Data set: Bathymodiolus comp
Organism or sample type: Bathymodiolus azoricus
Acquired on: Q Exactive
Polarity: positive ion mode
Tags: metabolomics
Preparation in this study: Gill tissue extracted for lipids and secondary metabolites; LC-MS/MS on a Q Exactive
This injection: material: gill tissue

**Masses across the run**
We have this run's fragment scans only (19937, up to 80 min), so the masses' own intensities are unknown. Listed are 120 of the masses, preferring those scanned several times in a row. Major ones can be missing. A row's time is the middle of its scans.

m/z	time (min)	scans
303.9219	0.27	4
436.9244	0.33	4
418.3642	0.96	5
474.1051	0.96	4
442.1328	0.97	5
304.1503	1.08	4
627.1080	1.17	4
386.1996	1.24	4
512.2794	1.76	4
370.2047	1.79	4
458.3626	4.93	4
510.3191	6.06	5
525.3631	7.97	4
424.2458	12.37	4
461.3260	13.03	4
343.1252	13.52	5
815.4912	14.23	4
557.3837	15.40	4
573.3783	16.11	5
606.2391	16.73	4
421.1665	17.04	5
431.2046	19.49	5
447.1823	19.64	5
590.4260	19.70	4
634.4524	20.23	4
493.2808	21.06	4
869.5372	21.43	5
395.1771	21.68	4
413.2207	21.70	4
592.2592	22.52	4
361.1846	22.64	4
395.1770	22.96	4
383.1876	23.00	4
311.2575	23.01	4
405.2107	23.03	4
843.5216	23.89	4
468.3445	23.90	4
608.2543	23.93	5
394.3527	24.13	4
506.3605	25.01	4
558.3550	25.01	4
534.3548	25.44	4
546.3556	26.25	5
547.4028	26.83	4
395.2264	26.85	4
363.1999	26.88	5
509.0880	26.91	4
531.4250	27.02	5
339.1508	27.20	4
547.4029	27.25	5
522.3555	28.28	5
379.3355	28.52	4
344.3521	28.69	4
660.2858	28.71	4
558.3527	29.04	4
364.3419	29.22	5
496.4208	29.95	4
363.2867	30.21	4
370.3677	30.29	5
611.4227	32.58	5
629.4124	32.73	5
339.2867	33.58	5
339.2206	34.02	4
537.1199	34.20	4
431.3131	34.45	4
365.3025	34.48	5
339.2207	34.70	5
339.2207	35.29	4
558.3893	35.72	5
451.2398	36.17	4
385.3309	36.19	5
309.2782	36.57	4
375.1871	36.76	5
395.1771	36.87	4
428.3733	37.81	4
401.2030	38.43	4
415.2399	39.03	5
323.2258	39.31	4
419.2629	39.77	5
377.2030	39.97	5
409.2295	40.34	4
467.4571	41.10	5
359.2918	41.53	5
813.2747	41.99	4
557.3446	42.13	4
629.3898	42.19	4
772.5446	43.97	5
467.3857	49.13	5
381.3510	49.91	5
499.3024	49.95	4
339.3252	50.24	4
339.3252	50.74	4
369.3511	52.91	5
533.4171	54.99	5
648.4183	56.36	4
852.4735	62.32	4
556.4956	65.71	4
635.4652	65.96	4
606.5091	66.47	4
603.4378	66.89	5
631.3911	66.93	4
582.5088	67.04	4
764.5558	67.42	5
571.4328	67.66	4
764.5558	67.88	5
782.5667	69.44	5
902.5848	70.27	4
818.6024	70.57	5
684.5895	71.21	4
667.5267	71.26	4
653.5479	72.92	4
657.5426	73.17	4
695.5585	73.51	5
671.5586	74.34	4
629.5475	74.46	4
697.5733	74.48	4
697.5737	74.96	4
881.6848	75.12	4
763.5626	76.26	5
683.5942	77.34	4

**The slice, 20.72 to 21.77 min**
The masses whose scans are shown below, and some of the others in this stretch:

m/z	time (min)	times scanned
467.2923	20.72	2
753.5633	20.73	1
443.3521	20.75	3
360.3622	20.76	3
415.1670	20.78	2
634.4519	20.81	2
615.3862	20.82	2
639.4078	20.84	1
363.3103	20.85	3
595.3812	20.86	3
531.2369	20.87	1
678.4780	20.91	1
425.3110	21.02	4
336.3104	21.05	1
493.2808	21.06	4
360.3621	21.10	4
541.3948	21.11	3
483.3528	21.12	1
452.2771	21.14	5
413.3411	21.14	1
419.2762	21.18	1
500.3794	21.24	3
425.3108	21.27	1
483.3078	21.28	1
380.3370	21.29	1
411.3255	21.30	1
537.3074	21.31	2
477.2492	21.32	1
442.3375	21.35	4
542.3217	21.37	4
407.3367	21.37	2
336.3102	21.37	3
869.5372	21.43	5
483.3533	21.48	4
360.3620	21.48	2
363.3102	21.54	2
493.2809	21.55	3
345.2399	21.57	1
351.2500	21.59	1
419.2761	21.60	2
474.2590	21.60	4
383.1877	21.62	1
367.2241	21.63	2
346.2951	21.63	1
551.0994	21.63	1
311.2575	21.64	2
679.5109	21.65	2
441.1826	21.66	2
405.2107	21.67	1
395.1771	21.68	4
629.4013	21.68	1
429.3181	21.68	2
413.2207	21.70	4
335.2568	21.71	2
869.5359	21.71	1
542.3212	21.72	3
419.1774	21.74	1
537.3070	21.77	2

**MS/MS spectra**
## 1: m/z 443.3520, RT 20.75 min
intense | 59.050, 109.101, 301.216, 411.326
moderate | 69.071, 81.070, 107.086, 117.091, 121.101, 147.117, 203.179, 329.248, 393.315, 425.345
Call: Composition C29H47O3+; not identified further. Estimated probability 1.00.
Peak assignments: 59.050 C3H7O+; 69.071 C5H9+; 81.070 C6H9+; 107.086 C8H11+; 109.101 C8H13+; 117.091 C6H13O2+; 121.101 C9H13+; 147.117 C11H15+; 203.179 C15H23+; 329.248 C22H33O2+; 411.326 C28H43O2+ (loss of CH4O)

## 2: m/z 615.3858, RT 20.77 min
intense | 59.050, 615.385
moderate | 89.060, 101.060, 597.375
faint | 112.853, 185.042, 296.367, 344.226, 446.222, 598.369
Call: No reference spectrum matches. Formula: undetermined. By mass alone: 101.060 C5H9O2+, 89.060 C4H9O2+. Commonly read as 89.060 (polyethylene glycol unit), though other structures fit.

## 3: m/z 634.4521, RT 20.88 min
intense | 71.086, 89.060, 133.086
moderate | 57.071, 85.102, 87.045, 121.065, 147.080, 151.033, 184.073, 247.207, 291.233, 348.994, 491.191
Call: [M+NH4]+ of C33H60O10. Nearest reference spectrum Nonoxynol-9, CCCCCCCCCc1ccc(OCCOCCOCCOCCOCCOCCOCCOCCOCCO)cc1; the fit is partial, so an isomer is as likely.
Peak assignments: 57.071 C4H9+; 71.086 C5H11+; 85.102 C6H13+; 87.045 C4H7O2+; 89.060 C4H9O2+; 121.065 C8H9O+; 133.086 C6H13O3+; 147.080 C10H11O+; 247.207 C17H27O+; 291.233 C19H31O2+

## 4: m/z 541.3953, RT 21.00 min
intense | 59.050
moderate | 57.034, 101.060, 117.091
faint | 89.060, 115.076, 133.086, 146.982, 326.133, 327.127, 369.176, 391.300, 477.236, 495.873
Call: PPG (9), CC(O)COC(C)COC(C)COC(C)COC(C)COC(C)COC(C)COC(C)COC(C)CO or a close isomer (C27H56O10, [M+H]+). Estimated probability 0.90.
Peak assignments: 57.034 C3H5O+; 59.050 C3H7O+; 89.060 C4H9O2+; 101.060 C5H9O2+; 117.091 C6H13O2+
Ranked candidates for C27H56O10 [M+H]+: PPG (9), CC(O)COC(C)COC(C)COC(C)COC(C)COC(C)COC(C)COC(C)COC(C)CO 0.46; something else 0.54

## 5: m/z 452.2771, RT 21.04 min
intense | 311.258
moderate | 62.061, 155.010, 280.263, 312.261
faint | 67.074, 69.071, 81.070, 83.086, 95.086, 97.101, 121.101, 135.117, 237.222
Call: Level 3: LPE 16:1 | C21H42NO7P | [M+H]+. Double-bond position and branching are not determined.
Peak assignments: 62.061 C2H8NO+; 155.010 C3H8O5P+; 311.258 C19H35O3+

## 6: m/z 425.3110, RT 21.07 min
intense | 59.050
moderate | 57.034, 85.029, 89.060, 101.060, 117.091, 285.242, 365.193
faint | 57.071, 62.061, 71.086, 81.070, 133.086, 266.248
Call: Formula C21H44O8, ion [M+H]+. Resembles PPG (7) (CC(O)COC(C)COC(C)COC(C)COC(C)COC(C)COC(C)CO) but not peak for peak; possibly an isomer.
Peak assignments: 57.034 C3H5O+; 59.050 C3H7O+; 89.060 C4H9O2+; 117.091 C6H13O2+

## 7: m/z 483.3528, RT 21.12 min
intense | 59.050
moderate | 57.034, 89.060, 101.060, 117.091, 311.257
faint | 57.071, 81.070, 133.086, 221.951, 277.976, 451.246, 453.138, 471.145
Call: C24H50O9, [M+H]+: PPG (8) or an isomer (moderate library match). CC(O)COC(C)COC(C)COC(C)COC(C)COC(C)COC(C)COC(C)CO.
Peak assignments: 57.034 C3H5O+; 59.050 C3H7O+; 117.091 C6H13O2+

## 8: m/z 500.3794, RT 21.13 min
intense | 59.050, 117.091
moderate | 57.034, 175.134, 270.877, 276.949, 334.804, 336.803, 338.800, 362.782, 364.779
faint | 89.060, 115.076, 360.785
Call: PPG (8), CC(O)COC(C)COC(C)COC(C)COC(C)COC(C)COC(C)COC(C)CO or a close isomer (C24H50O9, [M+NH4]+). Estimated probability 0.97.
Peak assignments: 57.034 C3H5O+; 59.050 C3H7O+; 115.076 C6H11O2+; 117.091 C6H13O2+; 175.134 C9H19O3+
Ranked candidates for C24H50O9 [M+NH4]+: PPG (8), CC(O)COC(C)COC(C)COC(C)COC(C)COC(C)COC(C)COC(C)CO 0.40; CC(O)COC(C)COC(C)COC(C)COCC(C)OCC(C)OCC(C)OCC(C)O 0.10; something else 0.50

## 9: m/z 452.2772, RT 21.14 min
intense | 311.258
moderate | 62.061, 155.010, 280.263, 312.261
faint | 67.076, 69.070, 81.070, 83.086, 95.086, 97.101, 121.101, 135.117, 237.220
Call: LPE 16:1, C21H42NO7P, [M+H]+; lysophosphatidylethanolamine by its class-specific fragments.
Peak assignments: 62.061 C2H8NO+; 155.010 C3H8O5P+

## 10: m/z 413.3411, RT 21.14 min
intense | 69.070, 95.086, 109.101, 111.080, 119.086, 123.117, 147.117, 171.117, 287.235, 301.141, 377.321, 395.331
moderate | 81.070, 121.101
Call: Ion C28H45O2+, likely [M+H]+ of C28H44O2; structure open. Estimated probability 0.86.
Peak assignments: 69.070 C5H9+; 81.070 C6H9+; 95.086 C7H11+; 109.101 C8H13+; 111.080 C7H11O+; 119.086 C9H11+; 121.101 C9H13+; 123.117 C9H15+; 147.117 C11H15+; 171.117 C13H15+; 377.321 C28H41+ (loss of 2 H2O); 395.331 C28H43O+ (loss of H2O)

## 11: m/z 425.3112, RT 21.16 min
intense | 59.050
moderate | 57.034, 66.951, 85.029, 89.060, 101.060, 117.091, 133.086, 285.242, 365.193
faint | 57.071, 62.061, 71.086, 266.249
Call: PPG (7), CC(O)COC(C)COC(C)COC(C)COC(C)COC(C)COC(C)CO or a close isomer (C21H44O8, [M+H]+). Estimated probability 0.92.
Peak assignments: 57.034 C3H5O+; 59.050 C3H7O+; 85.029 C4H5O2+; 89.060 C4H9O2+; 101.060 C5H9O2+; 117.091 C6H13O2+; 133.086 C6H13O3+
Ranked candidates for C21H44O8 [M+H]+: PPG (7), CC(O)COC(C)COC(C)COC(C)COC(C)COC(C)COC(C)CO 0.32; CC(O)COCC(C)OCC(C)OCC(C)OCC(C)OCC(C)OCC(C)O 0.06; something else 0.62

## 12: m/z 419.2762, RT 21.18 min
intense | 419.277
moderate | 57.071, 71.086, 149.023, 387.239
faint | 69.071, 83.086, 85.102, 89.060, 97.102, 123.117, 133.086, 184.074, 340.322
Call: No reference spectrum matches. Formula: undetermined. By mass alone: 133.086 C6H13O3+, 123.117 C9H15+, 89.060 C4H9O2+, 85.102 C6H13+, 83.086 C6H11+, 71.086 C5H11+, 69.071 C5H9+, 57.071 C4H9+. Commonly read as 89.060 (polyethylene glycol unit), though other structures fit.

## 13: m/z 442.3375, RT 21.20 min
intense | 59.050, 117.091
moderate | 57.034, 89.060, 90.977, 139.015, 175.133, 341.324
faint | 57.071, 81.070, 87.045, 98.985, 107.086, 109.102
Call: PPG (7), CC(O)COC(C)COC(C)COC(C)COC(C)COC(C)COC(C)CO or a close isomer (C21H44O8, [M+NH4]+). Estimated probability 0.91.
Peak assignments: 57.034 C3H5O+; 59.050 C3H7O+; 89.060 C4H9O2+; 117.091 C6H13O2+; 175.133 C9H19O3+
Ranked candidates for C21H44O8 [M+NH4]+: PPG (7), CC(O)COC(C)COC(C)COC(C)COC(C)COC(C)COC(C)CO 0.33; CC(O)COCC(C)OCC(C)OCC(C)OCC(C)OCC(C)OCC(C)O 0.06; something else 0.61

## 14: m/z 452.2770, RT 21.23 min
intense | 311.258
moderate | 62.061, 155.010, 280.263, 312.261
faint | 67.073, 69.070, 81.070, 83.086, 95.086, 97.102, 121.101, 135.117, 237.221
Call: Lipid: LPE 16:1 (C21H42NO7P, [M+H]+).
Peak assignments: 62.061 C2H8NO+; 155.010 C3H8O5P+

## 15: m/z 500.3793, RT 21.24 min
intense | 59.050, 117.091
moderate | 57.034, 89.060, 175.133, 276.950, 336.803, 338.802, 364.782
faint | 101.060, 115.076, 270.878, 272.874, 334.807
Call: PPG (8), CC(O)COC(C)COC(C)COC(C)COC(C)COC(C)COC(C)COC(C)CO or a close isomer (C24H50O9, [M+NH4]+). Estimated probability 0.97. Likely class: Organooxygen compounds.
Peak assignments: 57.034 C3H5O+; 59.050 C3H7O+; 89.060 C4H9O2+; 115.076 C6H11O2+; 117.091 C6H13O2+; 175.133 C9H19O3+
Ranked candidates for C24H50O9 [M+NH4]+: PPG (8), CC(O)COC(C)COC(C)COC(C)COC(C)COC(C)COC(C)COC(C)CO 0.40; CC(O)COC(C)COC(C)COC(C)COCC(C)OCC(C)OCC(C)OCC(C)O 0.10; something else 0.50

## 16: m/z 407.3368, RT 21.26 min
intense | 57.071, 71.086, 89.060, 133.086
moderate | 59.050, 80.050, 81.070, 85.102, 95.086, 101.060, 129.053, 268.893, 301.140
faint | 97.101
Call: Ion C22H47O6+, likely [M+H]+ of C22H46O6; structure open. Estimated probability 0.96.
Peak assignments: 57.071 C4H9+; 59.050 C3H7O+; 71.086 C5H11+; 81.070 C6H9+; 85.102 C6H13+; 95.086 C7H11+; 97.101 C7H13+; 101.060 C5H9O2+

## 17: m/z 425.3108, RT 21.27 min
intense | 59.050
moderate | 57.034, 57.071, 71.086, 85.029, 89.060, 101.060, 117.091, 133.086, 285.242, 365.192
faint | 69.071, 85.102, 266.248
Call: C21H44O8, [M+H]+: PPG (7) or an isomer (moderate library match). CC(O)COC(C)COC(C)COC(C)COC(C)COC(C)COC(C)CO.
Peak assignments: 57.034 C3H5O+; 59.050 C3H7O+; 89.060 C4H9O2+; 117.091 C6H13O2+

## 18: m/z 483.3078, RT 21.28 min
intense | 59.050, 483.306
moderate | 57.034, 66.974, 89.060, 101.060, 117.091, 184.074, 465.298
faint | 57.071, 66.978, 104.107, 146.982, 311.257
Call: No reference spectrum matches. Formula: undetermined. By mass alone: 117.091 C6H13O2+, 101.060 C5H9O2+, 89.060 C4H9O2+, 59.050 C3H7O+.

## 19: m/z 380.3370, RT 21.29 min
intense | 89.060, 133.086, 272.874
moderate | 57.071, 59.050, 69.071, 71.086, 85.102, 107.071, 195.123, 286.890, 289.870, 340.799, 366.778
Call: [M+NH4]+ of C20H42O5; probably 3,6,9,12-Tetraoxatetracosan-1-ol, CCCCCCCCCCCCOCCOCCOCCOCCO or a near isomer. Estimated probability 0.75.
Peak assignments: 57.071 C4H9+; 59.050 C3H7O+; 69.071 C5H9+; 71.086 C5H11+; 85.102 C6H13+; 107.071 C4H11O3+; 195.123 C8H19O5+
Ranked candidates for C20H42O5 [M+NH4]+: 3,6,9,12-Tetraoxatetracosan-1-ol, CCCCCCCCCCCCOCCOCCOCCOCCO 0.43; 1-[2-[2-(2-hydroxyethoxy)ethoxy]ethoxy]tetradecan-2-ol, CCCCCCCCCCCCC(O)COCCOCCOCCO 0.05; 2-[2-[2-[2-(5-methylundecoxy)ethoxy]ethoxy]ethoxy]ethanol, CCCCCCC(C)CCCCOCCOCCOCCOCCO 0.04; 2-[2-[2-[2-(2-ethyldecoxy)ethoxy]ethoxy]ethoxy]ethanol, CCCCCCCCC(CC)COCCOCCOCCOCCO 0.03; something else 0.45

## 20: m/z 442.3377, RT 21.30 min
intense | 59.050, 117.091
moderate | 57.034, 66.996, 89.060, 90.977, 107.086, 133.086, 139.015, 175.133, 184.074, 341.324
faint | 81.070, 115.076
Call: [M+NH4]+ of C21H44O8; probably PPG (7), CC(O)COC(C)COC(C)COC(C)COC(C)COC(C)COC(C)CO or a near isomer. Estimated probability 0.90. Likely class: Organooxygen compounds.
Peak assignments: 57.034 C3H5O+; 59.050 C3H7O+; 89.060 C4H9O2+; 107.086 C8H11+; 117.091 C6H13O2+; 133.086 C6H13O3+; 175.133 C9H19O3+
Ranked candidates for C21H44O8 [M+NH4]+: PPG (7), CC(O)COC(C)COC(C)COC(C)COC(C)COC(C)COC(C)CO 0.33; CC(O)COCC(C)OCC(C)OCC(C)OCC(C)OCC(C)OCC(C)O 0.06; something else 0.61

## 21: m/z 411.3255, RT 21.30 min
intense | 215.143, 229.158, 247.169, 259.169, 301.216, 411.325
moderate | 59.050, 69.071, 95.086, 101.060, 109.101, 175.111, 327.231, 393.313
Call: Composition C28H43O2+; not identified further. Estimated probability 0.99.
Peak assignments: 59.050 C3H7O+; 69.071 C5H9+; 95.086 C7H11+; 101.060 C5H9O2+; 109.101 C8H13+; 175.111 C12H15O+; 215.143 C15H19O+; 229.158 C16H21O+; 247.169 C16H23O2+; 259.169 C17H23O2+; 301.216 C20H29O2+; 411.325 precursor

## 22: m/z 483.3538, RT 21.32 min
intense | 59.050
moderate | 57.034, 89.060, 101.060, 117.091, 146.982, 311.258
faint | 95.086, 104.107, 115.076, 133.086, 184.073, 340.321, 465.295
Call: Formula C24H50O9, ion [M+H]+. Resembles PPG (8) (CC(O)COC(C)COC(C)COC(C)COC(C)COC(C)COC(C)COC(C)CO) but not peak for peak; possibly an isomer.
Peak assignments: 57.034 C3H5O+; 59.050 C3H7O+; 115.076 C6H11O2+; 117.091 C6H13O2+

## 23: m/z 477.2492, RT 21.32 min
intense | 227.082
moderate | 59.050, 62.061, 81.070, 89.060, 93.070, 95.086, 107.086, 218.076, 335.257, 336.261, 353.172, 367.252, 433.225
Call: Ion formula probably C27H33N4O4+. Estimated probability 0.86.
Peak assignments: 59.050 C3H7O+; 62.061 C2H8NO+; 81.070 C6H9+; 93.070 C7H9+; 95.086 C7H11+; 107.086 C8H11+; 227.082 C13H11N2O2+; 433.225 C25H29N4O3+ (loss of C2H4O)

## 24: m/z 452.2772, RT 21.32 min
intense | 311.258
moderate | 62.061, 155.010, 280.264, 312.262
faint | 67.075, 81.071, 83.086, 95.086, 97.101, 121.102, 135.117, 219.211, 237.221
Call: LPE 16:1, C21H42NO7P, [M+H]+; lysophosphatidylethanolamine by its class-specific fragments.
Peak assignments: 62.061 C2H8NO+; 155.010 C3H8O5P+; 237.221 C16H29O+; 280.264 C18H34NO+; 311.258 C19H35O3+

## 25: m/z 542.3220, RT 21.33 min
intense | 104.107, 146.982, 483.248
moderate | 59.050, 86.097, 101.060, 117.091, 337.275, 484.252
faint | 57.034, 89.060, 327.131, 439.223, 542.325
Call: Ion C26H50NNaO7P+, likely [M+Na]+ of C26H50NO7P; structure open. Estimated probability 0.97.
Peak assignments: 59.050 C3H7O+; 86.097 C5H12N+; 101.060 C5H9O2+; 104.107 C5H14NO+; 117.091 C6H13O2+; 146.982 C2H5NaO4P+; 337.275 C21H37O3+; 483.248 C23H41NaO7P+ (loss of C3H9N); 542.325 precursor

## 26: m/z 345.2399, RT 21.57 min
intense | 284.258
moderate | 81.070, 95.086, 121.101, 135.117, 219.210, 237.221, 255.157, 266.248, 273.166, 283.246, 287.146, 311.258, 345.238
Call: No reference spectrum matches. Formula: undetermined. By mass alone: 135.117 C10H15+, 121.101 C9H13+, 95.086 C7H11+, 81.070 C6H9+.

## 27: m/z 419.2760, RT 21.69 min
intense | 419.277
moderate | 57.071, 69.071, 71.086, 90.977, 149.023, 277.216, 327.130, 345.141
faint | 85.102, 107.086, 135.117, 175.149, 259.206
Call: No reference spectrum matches. Formula: undetermined. By mass alone: 135.117 C10H15+, 107.086 C8H11+, 85.102 C6H13+, 71.086 C5H11+, 69.071 C5H9+, 57.071 C4H9+.

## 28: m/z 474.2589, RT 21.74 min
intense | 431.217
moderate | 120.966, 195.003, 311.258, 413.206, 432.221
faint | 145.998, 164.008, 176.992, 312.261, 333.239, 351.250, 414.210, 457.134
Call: A weak lead: LPE 16:1, C21H42NO7P, [M+Na]+. Estimated probability 0.52.
Peak assignments: 164.008 C2H8NNaO4P+; 195.003 C3H9NaO6P+; 311.258 C19H35O3+; 413.206 C19H35NaO6P+ (loss of C2H7NO); 431.217 C19H37NaO7P+ (loss of C2H5N)

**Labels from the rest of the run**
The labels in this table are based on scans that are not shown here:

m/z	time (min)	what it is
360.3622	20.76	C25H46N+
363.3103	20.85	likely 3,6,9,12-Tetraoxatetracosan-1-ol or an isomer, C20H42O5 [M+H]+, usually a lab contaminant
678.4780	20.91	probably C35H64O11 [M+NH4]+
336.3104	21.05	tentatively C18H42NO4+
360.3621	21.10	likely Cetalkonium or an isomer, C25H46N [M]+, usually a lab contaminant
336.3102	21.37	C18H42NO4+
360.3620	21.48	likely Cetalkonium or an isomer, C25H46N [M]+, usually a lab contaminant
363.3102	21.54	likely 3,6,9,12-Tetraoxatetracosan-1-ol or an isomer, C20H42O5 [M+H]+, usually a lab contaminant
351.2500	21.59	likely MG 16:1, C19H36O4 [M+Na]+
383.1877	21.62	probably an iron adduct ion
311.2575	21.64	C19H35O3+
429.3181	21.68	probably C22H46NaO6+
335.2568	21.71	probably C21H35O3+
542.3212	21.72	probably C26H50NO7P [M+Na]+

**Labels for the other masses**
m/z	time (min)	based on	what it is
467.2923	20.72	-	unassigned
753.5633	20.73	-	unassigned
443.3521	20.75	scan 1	C29H47O3+
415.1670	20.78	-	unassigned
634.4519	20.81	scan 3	tentatively Nonoxynol-9 or an isomer, C33H60O10 [M+NH4]+, usually a lab contaminant
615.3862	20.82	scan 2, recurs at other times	unassigned (perhaps background, or a peak's tail)
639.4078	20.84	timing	probably [M+Na]+ of the molecule that gives 634.4519 (tentatively Nonoxynol-9 or an isomer), usually a lab contaminant
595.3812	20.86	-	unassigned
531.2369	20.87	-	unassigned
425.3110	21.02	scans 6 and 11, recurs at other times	PPG (7) or an isomer, C21H44O8 [M+H]+, usually a lab contaminant (perhaps background, or a peak's tail)
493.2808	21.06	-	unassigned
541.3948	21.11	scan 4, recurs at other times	PPG (9) or an isomer, C27H56O10 [M+H]+, usually a lab contaminant (perhaps background, or a peak's tail)
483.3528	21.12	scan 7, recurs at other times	tentatively PPG (8) or an isomer, C24H50O9 [M+H]+, usually a lab contaminant (perhaps background, or a peak's tail)
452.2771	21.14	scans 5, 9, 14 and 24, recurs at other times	LPE 16:1, C21H42NO7P [M+H]+ (perhaps background, or a peak's tail)
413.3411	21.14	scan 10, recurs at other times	probably C28H44O2 [M+H]+ (perhaps background, or a peak's tail)
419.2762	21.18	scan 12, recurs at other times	unassigned (perhaps background, or a peak's tail)
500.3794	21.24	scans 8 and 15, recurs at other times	PPG (8) or an isomer, C24H50O9 [M+NH4]+, usually a lab contaminant (perhaps background, or a peak's tail)
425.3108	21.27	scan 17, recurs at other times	tentatively PPG (7) or an isomer, C21H44O8 [M+H]+, usually a lab contaminant (perhaps background, or a peak's tail)
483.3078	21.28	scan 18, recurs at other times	unassigned (perhaps background, or a peak's tail)
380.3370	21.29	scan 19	likely 3,6,9,12-Tetraoxatetracosan-1-ol or an isomer, C20H42O5 [M+NH4]+, usually a lab contaminant
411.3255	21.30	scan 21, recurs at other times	C28H43O2+ (perhaps background, or a peak's tail)
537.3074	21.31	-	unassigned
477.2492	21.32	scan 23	tentatively C27H33N4O4+
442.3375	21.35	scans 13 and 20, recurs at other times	PPG (7) or an isomer, C21H44O8 [M+NH4]+, usually a lab contaminant (perhaps background, or a peak's tail)
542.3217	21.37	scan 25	probably C26H50NO7P [M+Na]+
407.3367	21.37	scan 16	probably C22H46O6 [M+H]+
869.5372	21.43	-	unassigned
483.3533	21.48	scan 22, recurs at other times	tentatively PPG (8) or an isomer, C24H50O9 [M+H]+, usually a lab contaminant (perhaps background, or a peak's tail)
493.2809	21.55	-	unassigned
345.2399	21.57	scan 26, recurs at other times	unassigned (perhaps background, or a peak's tail)
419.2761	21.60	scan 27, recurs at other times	unassigned (perhaps background, or a peak's tail)
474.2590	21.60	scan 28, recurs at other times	tentatively LPE 16:1, C21H42NO7P [M+Na]+ (perhaps background, or a peak's tail)
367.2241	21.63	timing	probably [M+K]+ of the molecule that gives 351.2500 (likely MG 16:1)
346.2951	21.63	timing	probably [M+NH4]+ of the molecule that gives 351.2500 (likely MG 16:1)
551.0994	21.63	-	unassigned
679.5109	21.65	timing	probably [2M+Na]+ of the molecule that gives 351.2500 (likely MG 16:1)
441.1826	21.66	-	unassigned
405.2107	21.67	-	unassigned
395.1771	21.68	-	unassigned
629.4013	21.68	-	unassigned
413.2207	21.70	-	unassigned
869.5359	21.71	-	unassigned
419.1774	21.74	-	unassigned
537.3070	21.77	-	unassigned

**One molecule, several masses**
- At 20.81 min, 2 masses probably come from one molecule, tentatively Nonoxynol-9 or an isomer (C33H60O10), usually a lab contaminant: 634.4519 [M+NH4]+ and 639.4078 [M+Na]+.
- At 21.59 min, 4 masses probably come from one molecule, likely MG 16:1 (C19H36O4): 351.2500 [M+Na]+, 346.2951 [M+NH4]+, 367.2241 [M+K]+ and 679.5109 [2M+Na]+.